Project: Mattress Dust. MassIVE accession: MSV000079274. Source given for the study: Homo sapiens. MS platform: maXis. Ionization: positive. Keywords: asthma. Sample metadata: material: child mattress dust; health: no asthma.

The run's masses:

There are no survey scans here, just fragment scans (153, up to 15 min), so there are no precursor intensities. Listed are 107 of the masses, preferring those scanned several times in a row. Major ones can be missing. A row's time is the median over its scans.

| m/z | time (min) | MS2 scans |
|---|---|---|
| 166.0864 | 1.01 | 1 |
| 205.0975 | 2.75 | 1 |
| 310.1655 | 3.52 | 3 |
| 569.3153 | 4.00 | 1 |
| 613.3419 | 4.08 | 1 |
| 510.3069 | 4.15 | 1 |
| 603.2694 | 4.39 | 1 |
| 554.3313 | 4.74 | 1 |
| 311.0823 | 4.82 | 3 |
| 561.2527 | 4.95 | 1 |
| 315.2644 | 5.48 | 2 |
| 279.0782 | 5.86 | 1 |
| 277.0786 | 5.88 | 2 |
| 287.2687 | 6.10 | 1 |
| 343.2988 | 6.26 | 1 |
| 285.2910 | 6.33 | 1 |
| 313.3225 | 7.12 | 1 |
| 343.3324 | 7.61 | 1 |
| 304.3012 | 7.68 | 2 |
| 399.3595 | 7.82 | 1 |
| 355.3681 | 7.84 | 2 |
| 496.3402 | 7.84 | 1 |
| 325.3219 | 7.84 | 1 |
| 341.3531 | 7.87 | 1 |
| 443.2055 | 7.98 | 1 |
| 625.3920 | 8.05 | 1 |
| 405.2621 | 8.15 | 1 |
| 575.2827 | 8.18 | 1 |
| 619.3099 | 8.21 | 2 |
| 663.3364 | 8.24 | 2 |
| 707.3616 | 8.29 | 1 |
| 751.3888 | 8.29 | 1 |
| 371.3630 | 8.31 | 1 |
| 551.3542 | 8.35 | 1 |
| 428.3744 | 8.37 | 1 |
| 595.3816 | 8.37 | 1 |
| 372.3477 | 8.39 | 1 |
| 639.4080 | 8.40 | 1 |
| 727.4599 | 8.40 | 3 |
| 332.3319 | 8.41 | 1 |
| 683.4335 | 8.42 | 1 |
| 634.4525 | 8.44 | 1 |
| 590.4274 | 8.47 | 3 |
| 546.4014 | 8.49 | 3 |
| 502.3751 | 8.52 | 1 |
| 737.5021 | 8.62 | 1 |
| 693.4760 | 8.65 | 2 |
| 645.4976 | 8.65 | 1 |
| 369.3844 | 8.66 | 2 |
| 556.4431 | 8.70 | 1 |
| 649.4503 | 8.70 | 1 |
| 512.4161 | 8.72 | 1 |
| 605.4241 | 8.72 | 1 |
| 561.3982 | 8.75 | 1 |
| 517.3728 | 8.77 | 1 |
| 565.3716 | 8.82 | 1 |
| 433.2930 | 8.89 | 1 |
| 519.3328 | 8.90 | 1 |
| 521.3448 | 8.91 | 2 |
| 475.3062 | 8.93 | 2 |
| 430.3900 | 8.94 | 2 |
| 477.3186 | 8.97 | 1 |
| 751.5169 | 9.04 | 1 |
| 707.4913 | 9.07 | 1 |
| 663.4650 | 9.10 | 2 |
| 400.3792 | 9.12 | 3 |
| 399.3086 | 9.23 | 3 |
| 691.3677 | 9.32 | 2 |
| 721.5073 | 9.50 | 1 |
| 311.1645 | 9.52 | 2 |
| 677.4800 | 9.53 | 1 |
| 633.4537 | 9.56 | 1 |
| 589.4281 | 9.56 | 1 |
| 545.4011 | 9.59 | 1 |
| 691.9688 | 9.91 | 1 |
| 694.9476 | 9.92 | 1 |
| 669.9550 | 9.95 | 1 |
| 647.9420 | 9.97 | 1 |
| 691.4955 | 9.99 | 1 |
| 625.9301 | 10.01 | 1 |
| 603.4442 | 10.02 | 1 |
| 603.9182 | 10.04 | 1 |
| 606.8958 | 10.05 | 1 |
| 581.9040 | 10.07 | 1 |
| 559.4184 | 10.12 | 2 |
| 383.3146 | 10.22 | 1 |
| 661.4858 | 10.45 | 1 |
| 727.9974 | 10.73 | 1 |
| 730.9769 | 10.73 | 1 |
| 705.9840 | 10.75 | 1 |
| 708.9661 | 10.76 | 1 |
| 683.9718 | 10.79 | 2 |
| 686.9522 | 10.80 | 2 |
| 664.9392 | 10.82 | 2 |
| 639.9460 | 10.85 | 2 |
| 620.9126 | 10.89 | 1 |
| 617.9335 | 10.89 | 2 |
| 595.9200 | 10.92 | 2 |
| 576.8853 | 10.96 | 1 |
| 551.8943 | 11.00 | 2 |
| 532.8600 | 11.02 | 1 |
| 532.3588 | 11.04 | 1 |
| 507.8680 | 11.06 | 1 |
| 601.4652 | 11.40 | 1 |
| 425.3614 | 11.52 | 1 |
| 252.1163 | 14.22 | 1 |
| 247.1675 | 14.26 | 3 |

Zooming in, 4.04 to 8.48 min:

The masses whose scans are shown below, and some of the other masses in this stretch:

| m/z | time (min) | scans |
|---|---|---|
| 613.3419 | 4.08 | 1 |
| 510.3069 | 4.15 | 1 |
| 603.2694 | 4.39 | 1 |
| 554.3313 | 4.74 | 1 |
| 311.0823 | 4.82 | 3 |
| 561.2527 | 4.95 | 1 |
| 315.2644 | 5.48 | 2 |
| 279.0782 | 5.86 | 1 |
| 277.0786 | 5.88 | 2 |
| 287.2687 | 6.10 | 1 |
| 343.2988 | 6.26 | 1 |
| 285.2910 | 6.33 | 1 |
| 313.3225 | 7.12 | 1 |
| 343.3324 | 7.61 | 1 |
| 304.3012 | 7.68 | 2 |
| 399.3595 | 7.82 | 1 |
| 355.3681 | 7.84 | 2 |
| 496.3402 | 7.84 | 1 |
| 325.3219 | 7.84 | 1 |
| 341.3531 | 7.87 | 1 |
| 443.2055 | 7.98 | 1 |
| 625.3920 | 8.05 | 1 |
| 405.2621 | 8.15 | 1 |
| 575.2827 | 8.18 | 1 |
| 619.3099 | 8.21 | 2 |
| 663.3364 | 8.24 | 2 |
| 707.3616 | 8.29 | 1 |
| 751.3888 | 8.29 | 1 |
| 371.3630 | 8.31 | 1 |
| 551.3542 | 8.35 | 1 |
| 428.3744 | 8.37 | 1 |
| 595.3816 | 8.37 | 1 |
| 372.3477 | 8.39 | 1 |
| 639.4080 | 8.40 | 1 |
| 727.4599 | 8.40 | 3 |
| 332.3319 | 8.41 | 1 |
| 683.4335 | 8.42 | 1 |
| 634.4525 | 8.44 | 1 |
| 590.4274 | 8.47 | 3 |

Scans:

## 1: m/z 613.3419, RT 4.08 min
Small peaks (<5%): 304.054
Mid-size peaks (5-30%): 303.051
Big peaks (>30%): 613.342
Composition C26H54NaO14+; not identified further. Another ion of the same compound would help confirm this.

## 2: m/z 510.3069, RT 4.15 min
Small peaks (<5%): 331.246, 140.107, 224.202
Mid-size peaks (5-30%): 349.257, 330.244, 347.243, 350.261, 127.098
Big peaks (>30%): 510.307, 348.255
Tentative composition C27H44NO8+.
Peak formulas, by exact mass:
140.107 C8H14NO+
224.202 C14H26NO+
330.244 C21H32NO2+ (C6H12O6 lost)
347.243 C18H35O6+ (C9H9NO2 lost)
348.255 C21H34NO3+ (C6H10O5 lost)
510.307 precursor

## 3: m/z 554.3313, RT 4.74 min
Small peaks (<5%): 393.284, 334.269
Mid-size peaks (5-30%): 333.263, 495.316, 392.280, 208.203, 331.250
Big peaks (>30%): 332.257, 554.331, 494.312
Formula candidates: C29H48NO9+, score 0.30; C27H49NNaO9+, score 0.19. Neutral losses: C2H4O2 to 494.312, C6H10O5 to 392.280.

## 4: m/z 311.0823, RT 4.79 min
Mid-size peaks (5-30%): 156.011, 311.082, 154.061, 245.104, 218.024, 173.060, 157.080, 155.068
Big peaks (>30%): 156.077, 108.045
[M+H]+ of C12H14N4O4S, probably Sulfadimethoxine, COc1cc(NS(=O)(=O)c2ccc(N)cc2)nc(OC)n1. Likely class: Benzene and substituted derivatives.
Structure candidates for C12H14N4O4S [M+H]+, most likely first:
Sulfadimethoxine, COc1cc(NS(=O)(=O)c2ccc(N)cc2)nc(OC)n1, p=78%
sulphamoprine, COc1cc(OC)nc(NS(=O)(=O)c2ccc(N)cc2)n1, p=9%
Sulfadoxine, COc1ncnc(NS(=O)(=O)c2ccc(N)cc2)c1OC, p=5%
other, p=8%
Peak formulas, by exact mass:
108.045 C6H6NO+
154.061 C6H8N3O2+ from *Nc1cc(OC)nc(OC)n1
156.011 C6H6NO2S+ from *S(=O)(=O)c1ccc(N)cc1
156.077 C6H10N3O2+ from *Nc1cc(OC)nc(OC)n1
218.024 C6H8N3O4S+ from *S(=O)(=O)Nc1cc(OC)nc(OC)n1
245.104 C12H13N4O2+ (H2O2S lost)
311.082 precursor

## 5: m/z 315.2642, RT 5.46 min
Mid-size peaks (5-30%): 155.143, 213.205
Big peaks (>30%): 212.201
Tentatively 2-[3-(decanoylamino)propyl-dimethylazaniumyl]acetate, CCCCCCCCCC(=O)NCCC[N+](C)(C)CC(=O)[O-] (C17H34N2O3, [M+H]+).
Structure candidates for C17H34N2O3 [M+H]+, most likely first:
2-[3-(decanoylamino)propyl-dimethylazaniumyl]acetate, CCCCCCCCCC(=O)NCCC[N+](C)(C)CC(=O)[O-], p=54%
other, p=46%
Peak formulas, by exact mass:
155.143 C10H19O+ (C7H16N2O2 lost)
212.201 C13H26NO+ (C4H9NO2 lost)

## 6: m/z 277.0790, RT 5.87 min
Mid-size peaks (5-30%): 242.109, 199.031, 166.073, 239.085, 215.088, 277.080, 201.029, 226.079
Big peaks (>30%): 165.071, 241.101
[M+H-H2O]+ of C19H15ClO, probably (2-Chlorophenyl)diphenylmethanol, OC(c1ccccc1)(c1ccccc1)c1ccccc1Cl. Likely class: Triphenyl compounds.
Structure candidates for C19H15ClO [M+H-H2O]+, most likely first:
(2-Chlorophenyl)diphenylmethanol, OC(c1ccccc1)(c1ccccc1)c1ccccc1Cl, p=76%
other, p=24%
Peak formulas, by exact mass:
165.071 C13H9+ (C6H5Cl lost)
199.031 C13H8Cl+ (C6H6 lost)
215.088 C17H11+ (C2H3Cl lost)
241.101 C19H13+ (HCl lost)
277.080 precursor

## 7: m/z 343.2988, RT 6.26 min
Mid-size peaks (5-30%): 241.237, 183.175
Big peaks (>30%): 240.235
Tentative composition C19H39N2O3+. Another ion of the same compound would help confirm this. Much of the strong signal is not assigned to this ion.

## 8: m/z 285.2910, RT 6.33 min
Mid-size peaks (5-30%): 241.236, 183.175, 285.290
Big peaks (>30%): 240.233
Likely N-[3-(Dimethylamino)propyl]dodecanamide, CCCCCCCCCCCC(=O)NCCCN(C)C or a close isomer (C17H36N2O, [M+H]+). Likely class: Fatty Acyls.
Peak formulas, by exact mass:
183.175 C12H23O+ (C5H14N2 lost)
240.233 C15H30NO+ (C2H7N lost)
285.290 precursor

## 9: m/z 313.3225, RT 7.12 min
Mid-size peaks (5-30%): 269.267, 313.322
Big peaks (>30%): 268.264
Likely N-[3-(dimethylamino)propyl]tetradecanamide, CCCCCCCCCCCCCC(=O)NCCCN(C)C or a close isomer (C19H40N2O, [M+H]+). Likely class: Fatty Acyls.
Peak formulas, by exact mass:
268.264 C17H34NO+ (C2H7N lost)
313.322 precursor

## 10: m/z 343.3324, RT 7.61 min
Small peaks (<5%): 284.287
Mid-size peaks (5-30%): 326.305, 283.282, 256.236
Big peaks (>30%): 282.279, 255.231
Ion C20H43N2O2+, likely [M+H]+ of C20H42N2O2; structure open.
Peak formulas, by exact mass:
255.231 C16H31O2+ (C4H12N2 lost)
282.279 C18H36NO+ (C2H7NO lost)
326.305 C20H40NO2+ (NH3 lost)

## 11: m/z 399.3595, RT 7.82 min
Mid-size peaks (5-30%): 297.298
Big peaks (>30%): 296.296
Likely pendecamaine, CCCCCCCCCCCCCCCC(=O)NCCC[N+](C)(C)CC(=O)[O-] or a close isomer (C23H46N2O3, [M+H]+). Likely class: Carboxylic acids and derivatives.
Peak formulas, by exact mass:
296.296 C19H38NO+ (C4H9NO2 lost)

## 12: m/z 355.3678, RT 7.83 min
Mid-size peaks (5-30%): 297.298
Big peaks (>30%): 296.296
[M]+ of C22H47N2O; a weak lead is 3-(hexadecanoylamino)propyl-trimethylazanium, CCCCCCCCCCCCCCCC(=O)NCCC[N+](C)(C)C or something close to it. Likely class: Fatty Acyls.
Peak formulas, by exact mass:
296.296 C19H38NO+ (C3H9N lost)

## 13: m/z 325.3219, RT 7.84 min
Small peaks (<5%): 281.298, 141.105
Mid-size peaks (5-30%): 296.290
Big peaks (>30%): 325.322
Composition C20H41N2O+; not identified further. A better scan would help confirm this.

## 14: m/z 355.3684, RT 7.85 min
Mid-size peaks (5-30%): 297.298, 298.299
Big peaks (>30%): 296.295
[M]+ of C22H47N2O; a weak lead is 3-(hexadecanoylamino)propyl-trimethylazanium, CCCCCCCCCCCCCCCC(=O)NCCC[N+](C)(C)C or something close to it. Likely class: Fatty Acyls.
Peak formulas, by exact mass:
296.295 C19H38NO+ (C3H9N lost)

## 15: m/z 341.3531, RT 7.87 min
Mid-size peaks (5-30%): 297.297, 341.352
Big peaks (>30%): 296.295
Likely N-[3-(dimethylamino)propyl]hexadecanamide, CCCCCCCCCCCCCCCC(=O)NCCCN(C)C or a close isomer (C21H44N2O, [M+H]+). Likely class: Fatty Acyls.
Peak formulas, by exact mass:
296.295 C19H38NO+ (C2H7N lost)
341.352 precursor

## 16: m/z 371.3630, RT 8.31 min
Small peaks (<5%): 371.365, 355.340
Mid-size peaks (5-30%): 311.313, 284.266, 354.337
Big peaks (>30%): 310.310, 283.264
Ion C22H47N2O2+, likely [M+H]+ of C22H46N2O2; structure open.
Peak formulas, by exact mass:
283.264 C18H35O2+ (C4H12N2 lost)
310.310 C20H40NO+ (C2H7NO lost)
354.337 C22H44NO2+ (NH3 lost)
371.365 precursor

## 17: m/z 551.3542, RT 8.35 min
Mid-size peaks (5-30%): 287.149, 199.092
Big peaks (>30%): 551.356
Tentative composition C31H51O8+. A better scan would help confirm this.
Peak formulas, by exact mass:
287.149 C14H23O6+
551.356 precursor

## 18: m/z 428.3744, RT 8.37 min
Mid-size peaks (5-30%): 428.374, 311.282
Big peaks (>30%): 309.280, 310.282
[M]+ of C25H50NO4; a weak lead is CCCCCCCCC=CCCCCCCCC(=O)OCC[N+](C)(CCO)CCO or something close to it.
Peak formulas, by exact mass:
309.280 C20H37O2+ (C5H13NO2 lost)
428.374 precursor

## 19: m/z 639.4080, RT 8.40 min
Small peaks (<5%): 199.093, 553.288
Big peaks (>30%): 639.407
Tentative composition C35H59O10+. A better scan would help confirm this.

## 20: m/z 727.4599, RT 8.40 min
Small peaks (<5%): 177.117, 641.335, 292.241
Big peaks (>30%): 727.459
Tentative composition C37H68NaO12+. Another ion of the same compound would help confirm this.

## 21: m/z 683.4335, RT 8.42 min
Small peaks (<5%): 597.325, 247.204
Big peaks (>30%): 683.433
Tentatively Dereplicator Identification - 26-deoxylaidlomycin, CCC(=O)OC(C(C)C(=O)O)C(C)C1OC2(CCC(C)(C3CCC(C)(C4OC(C5OC(C)(O)C(C)CC5C)CC4C)O3)O2)CC(O)C1C (C37H62O11, [M+H]+). A better scan would help confirm this.
Structure candidates for C37H62O11 [M+H]+, most likely first:
Dereplicator Identification - 26-deoxylaidlomycin, CCC(=O)OC(C(C)C(=O)O)C(C)C1OC2(CCC(C)(C3CCC(C)(C4OC(C5OC(C)(O)C(C)CC5C)CC4C)O3)O2)CC(O)C1C, p=60%
CCC(=O)OC(C(C)C(=O)O)C(C)C1OC2(CCC1C)CCC(C)(C1CCC(C)(C3OC(C4OC(O)(CO)C(C)CC4C)CC3C)O1)O2 (in silico), p=3%
other, p=37%
Peak formulas, by exact mass:
247.204 C17H27O+
597.325 C31H49O11+ (C6H14 lost)
683.433 precursor

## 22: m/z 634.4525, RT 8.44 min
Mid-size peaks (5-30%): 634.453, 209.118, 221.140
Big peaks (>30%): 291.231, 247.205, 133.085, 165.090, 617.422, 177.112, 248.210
Tentatively Nonoxynol-9, CCCCCCCCCc1ccc(OCCOCCOCCOCCOCCOCCOCCOCCOCCO)cc1 (C33H60O10, [M+NH4]+). Likely class: Phenol ethers.
Structure candidates for C33H60O10 [M+NH4]+, most likely first:
Nonoxynol-9, CCCCCCCCCc1ccc(OCCOCCOCCOCCOCCOCCOCCOCCOCCO)cc1, p=53%
CCC(C)CCC(CC)c1ccc(OCCOCCOCCOCCOCCOCCOCCOCCOCCO)cc1, p=7%
CCC(C)CC(C)(CC)c1ccc(OCCOCCOCCOCCOCCOCCOCCOCCOCCO)cc1, p=6%
CCCCCCC(C)(C)c1ccc(OCCOCCOCCOCCOCCOCCOCCOCCOCCO)cc1, p=5%
other, p=29%
Peak formulas, by exact mass:
133.085 C6H13O3+
165.090 C10H13O2+
177.112 C8H17O4+
209.118 C12H17O3+
221.140 C10H21O5+
247.205 C17H27O+
291.231 C19H31O2+
617.422 C33H61O10+ (NH3 lost)
634.453 precursor

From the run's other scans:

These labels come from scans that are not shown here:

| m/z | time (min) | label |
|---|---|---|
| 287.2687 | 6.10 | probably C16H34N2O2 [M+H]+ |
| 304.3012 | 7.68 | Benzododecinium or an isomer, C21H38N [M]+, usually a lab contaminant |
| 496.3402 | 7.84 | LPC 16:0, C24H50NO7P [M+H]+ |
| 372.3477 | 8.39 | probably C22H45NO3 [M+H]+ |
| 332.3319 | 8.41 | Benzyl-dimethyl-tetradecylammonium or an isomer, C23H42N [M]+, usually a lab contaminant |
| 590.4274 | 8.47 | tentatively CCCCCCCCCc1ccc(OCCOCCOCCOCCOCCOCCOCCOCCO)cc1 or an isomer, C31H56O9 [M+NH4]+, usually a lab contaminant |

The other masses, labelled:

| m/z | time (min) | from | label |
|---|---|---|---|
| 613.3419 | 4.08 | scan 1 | probably C26H54NaO14+ |
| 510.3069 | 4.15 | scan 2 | tentatively C27H44NO8+ |
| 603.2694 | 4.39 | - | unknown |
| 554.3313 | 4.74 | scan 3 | unknown |
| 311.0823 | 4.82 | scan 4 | likely Sulfadimethoxine, C12H14N4O4S [M+H]+, often an added standard |
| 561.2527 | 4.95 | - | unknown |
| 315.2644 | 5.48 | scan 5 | tentatively 2-[3-(decanoylamino)propyl-dimethylazaniumyl]acetate, C17H34N2O3 [M+H]+, usually a lab contaminant |
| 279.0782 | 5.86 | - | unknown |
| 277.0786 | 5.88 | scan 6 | likely (2-Chlorophenyl)diphenylmethanol, C19H15ClO [M+H-H2O]+ |
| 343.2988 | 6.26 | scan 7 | tentatively C19H39N2O3+ (the spectrum may be mixed) |
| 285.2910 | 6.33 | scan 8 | likely N-[3-(Dimethylamino)propyl]dodecanamide or an isomer, C17H36N2O [M+H]+, usually a lab contaminant |
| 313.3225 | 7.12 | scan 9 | likely N-[3-(dimethylamino)propyl]tetradecanamide or an isomer, C19H40N2O [M+H]+, usually a lab contaminant |
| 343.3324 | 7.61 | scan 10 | probably C20H42N2O2 [M+H]+ |
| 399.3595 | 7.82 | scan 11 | likely pendecamaine or an isomer, C23H46N2O3 [M+H]+, usually a lab contaminant |
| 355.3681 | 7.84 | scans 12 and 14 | tentatively 3-(hexadecanoylamino)propyl-trimethylazanium or an isomer, C22H47N2O [M]+, usually a lab contaminant |
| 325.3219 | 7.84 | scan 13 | probably C20H41N2O+ |
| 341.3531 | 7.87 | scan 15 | likely N-[3-(dimethylamino)propyl]hexadecanamide or an isomer, C21H44N2O [M+H]+, usually a lab contaminant |
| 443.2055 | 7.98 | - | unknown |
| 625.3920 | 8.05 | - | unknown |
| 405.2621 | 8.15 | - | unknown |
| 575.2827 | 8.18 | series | likely a PEG-type polymer or detergent, one of a series with steps of C2H4O |
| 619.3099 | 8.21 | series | likely a PEG-type polymer or detergent, one of a series with steps of C2H4O |
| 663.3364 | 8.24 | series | likely a PEG-type polymer or detergent, one of a series with steps of C2H4O |
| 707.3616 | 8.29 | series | likely a PEG-type polymer or detergent, one of a series with steps of C2H4O |
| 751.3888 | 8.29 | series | likely a PEG-type polymer or detergent, one of a series with steps of C2H4O |
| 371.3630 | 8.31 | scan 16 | probably C22H46N2O2 [M+H]+ |
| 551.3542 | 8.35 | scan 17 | tentatively C31H51O8+, in a PEG-type series, so probably a contaminant |
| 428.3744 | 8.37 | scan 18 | tentatively CCCCCCCCC=CCCCCCCCC(=O)OCC[N+](C)(CCO)CCO or an isomer, C25H50NO4 [M]+, usually a lab contaminant |
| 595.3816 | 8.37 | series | likely a PEG-type polymer or detergent, one of a series with steps of C2H4O |
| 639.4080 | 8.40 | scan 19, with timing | tentatively C35H59O10+, though it may just be [M+Na]+ of the molecule that gives 634.4525 (tentatively Nonoxynol-9), usually a lab contaminant |
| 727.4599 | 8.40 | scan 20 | tentatively C37H68NaO12+, in a PEG-type series, so probably a contaminant |
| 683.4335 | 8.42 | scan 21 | tentatively Dereplicator Identification - 26-deoxylaidlomycin, C37H62O11 [M+H]+, though it lies in a PEG-type series |
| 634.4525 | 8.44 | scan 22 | tentatively Nonoxynol-9, C33H60O10 [M+NH4]+, usually a lab contaminant |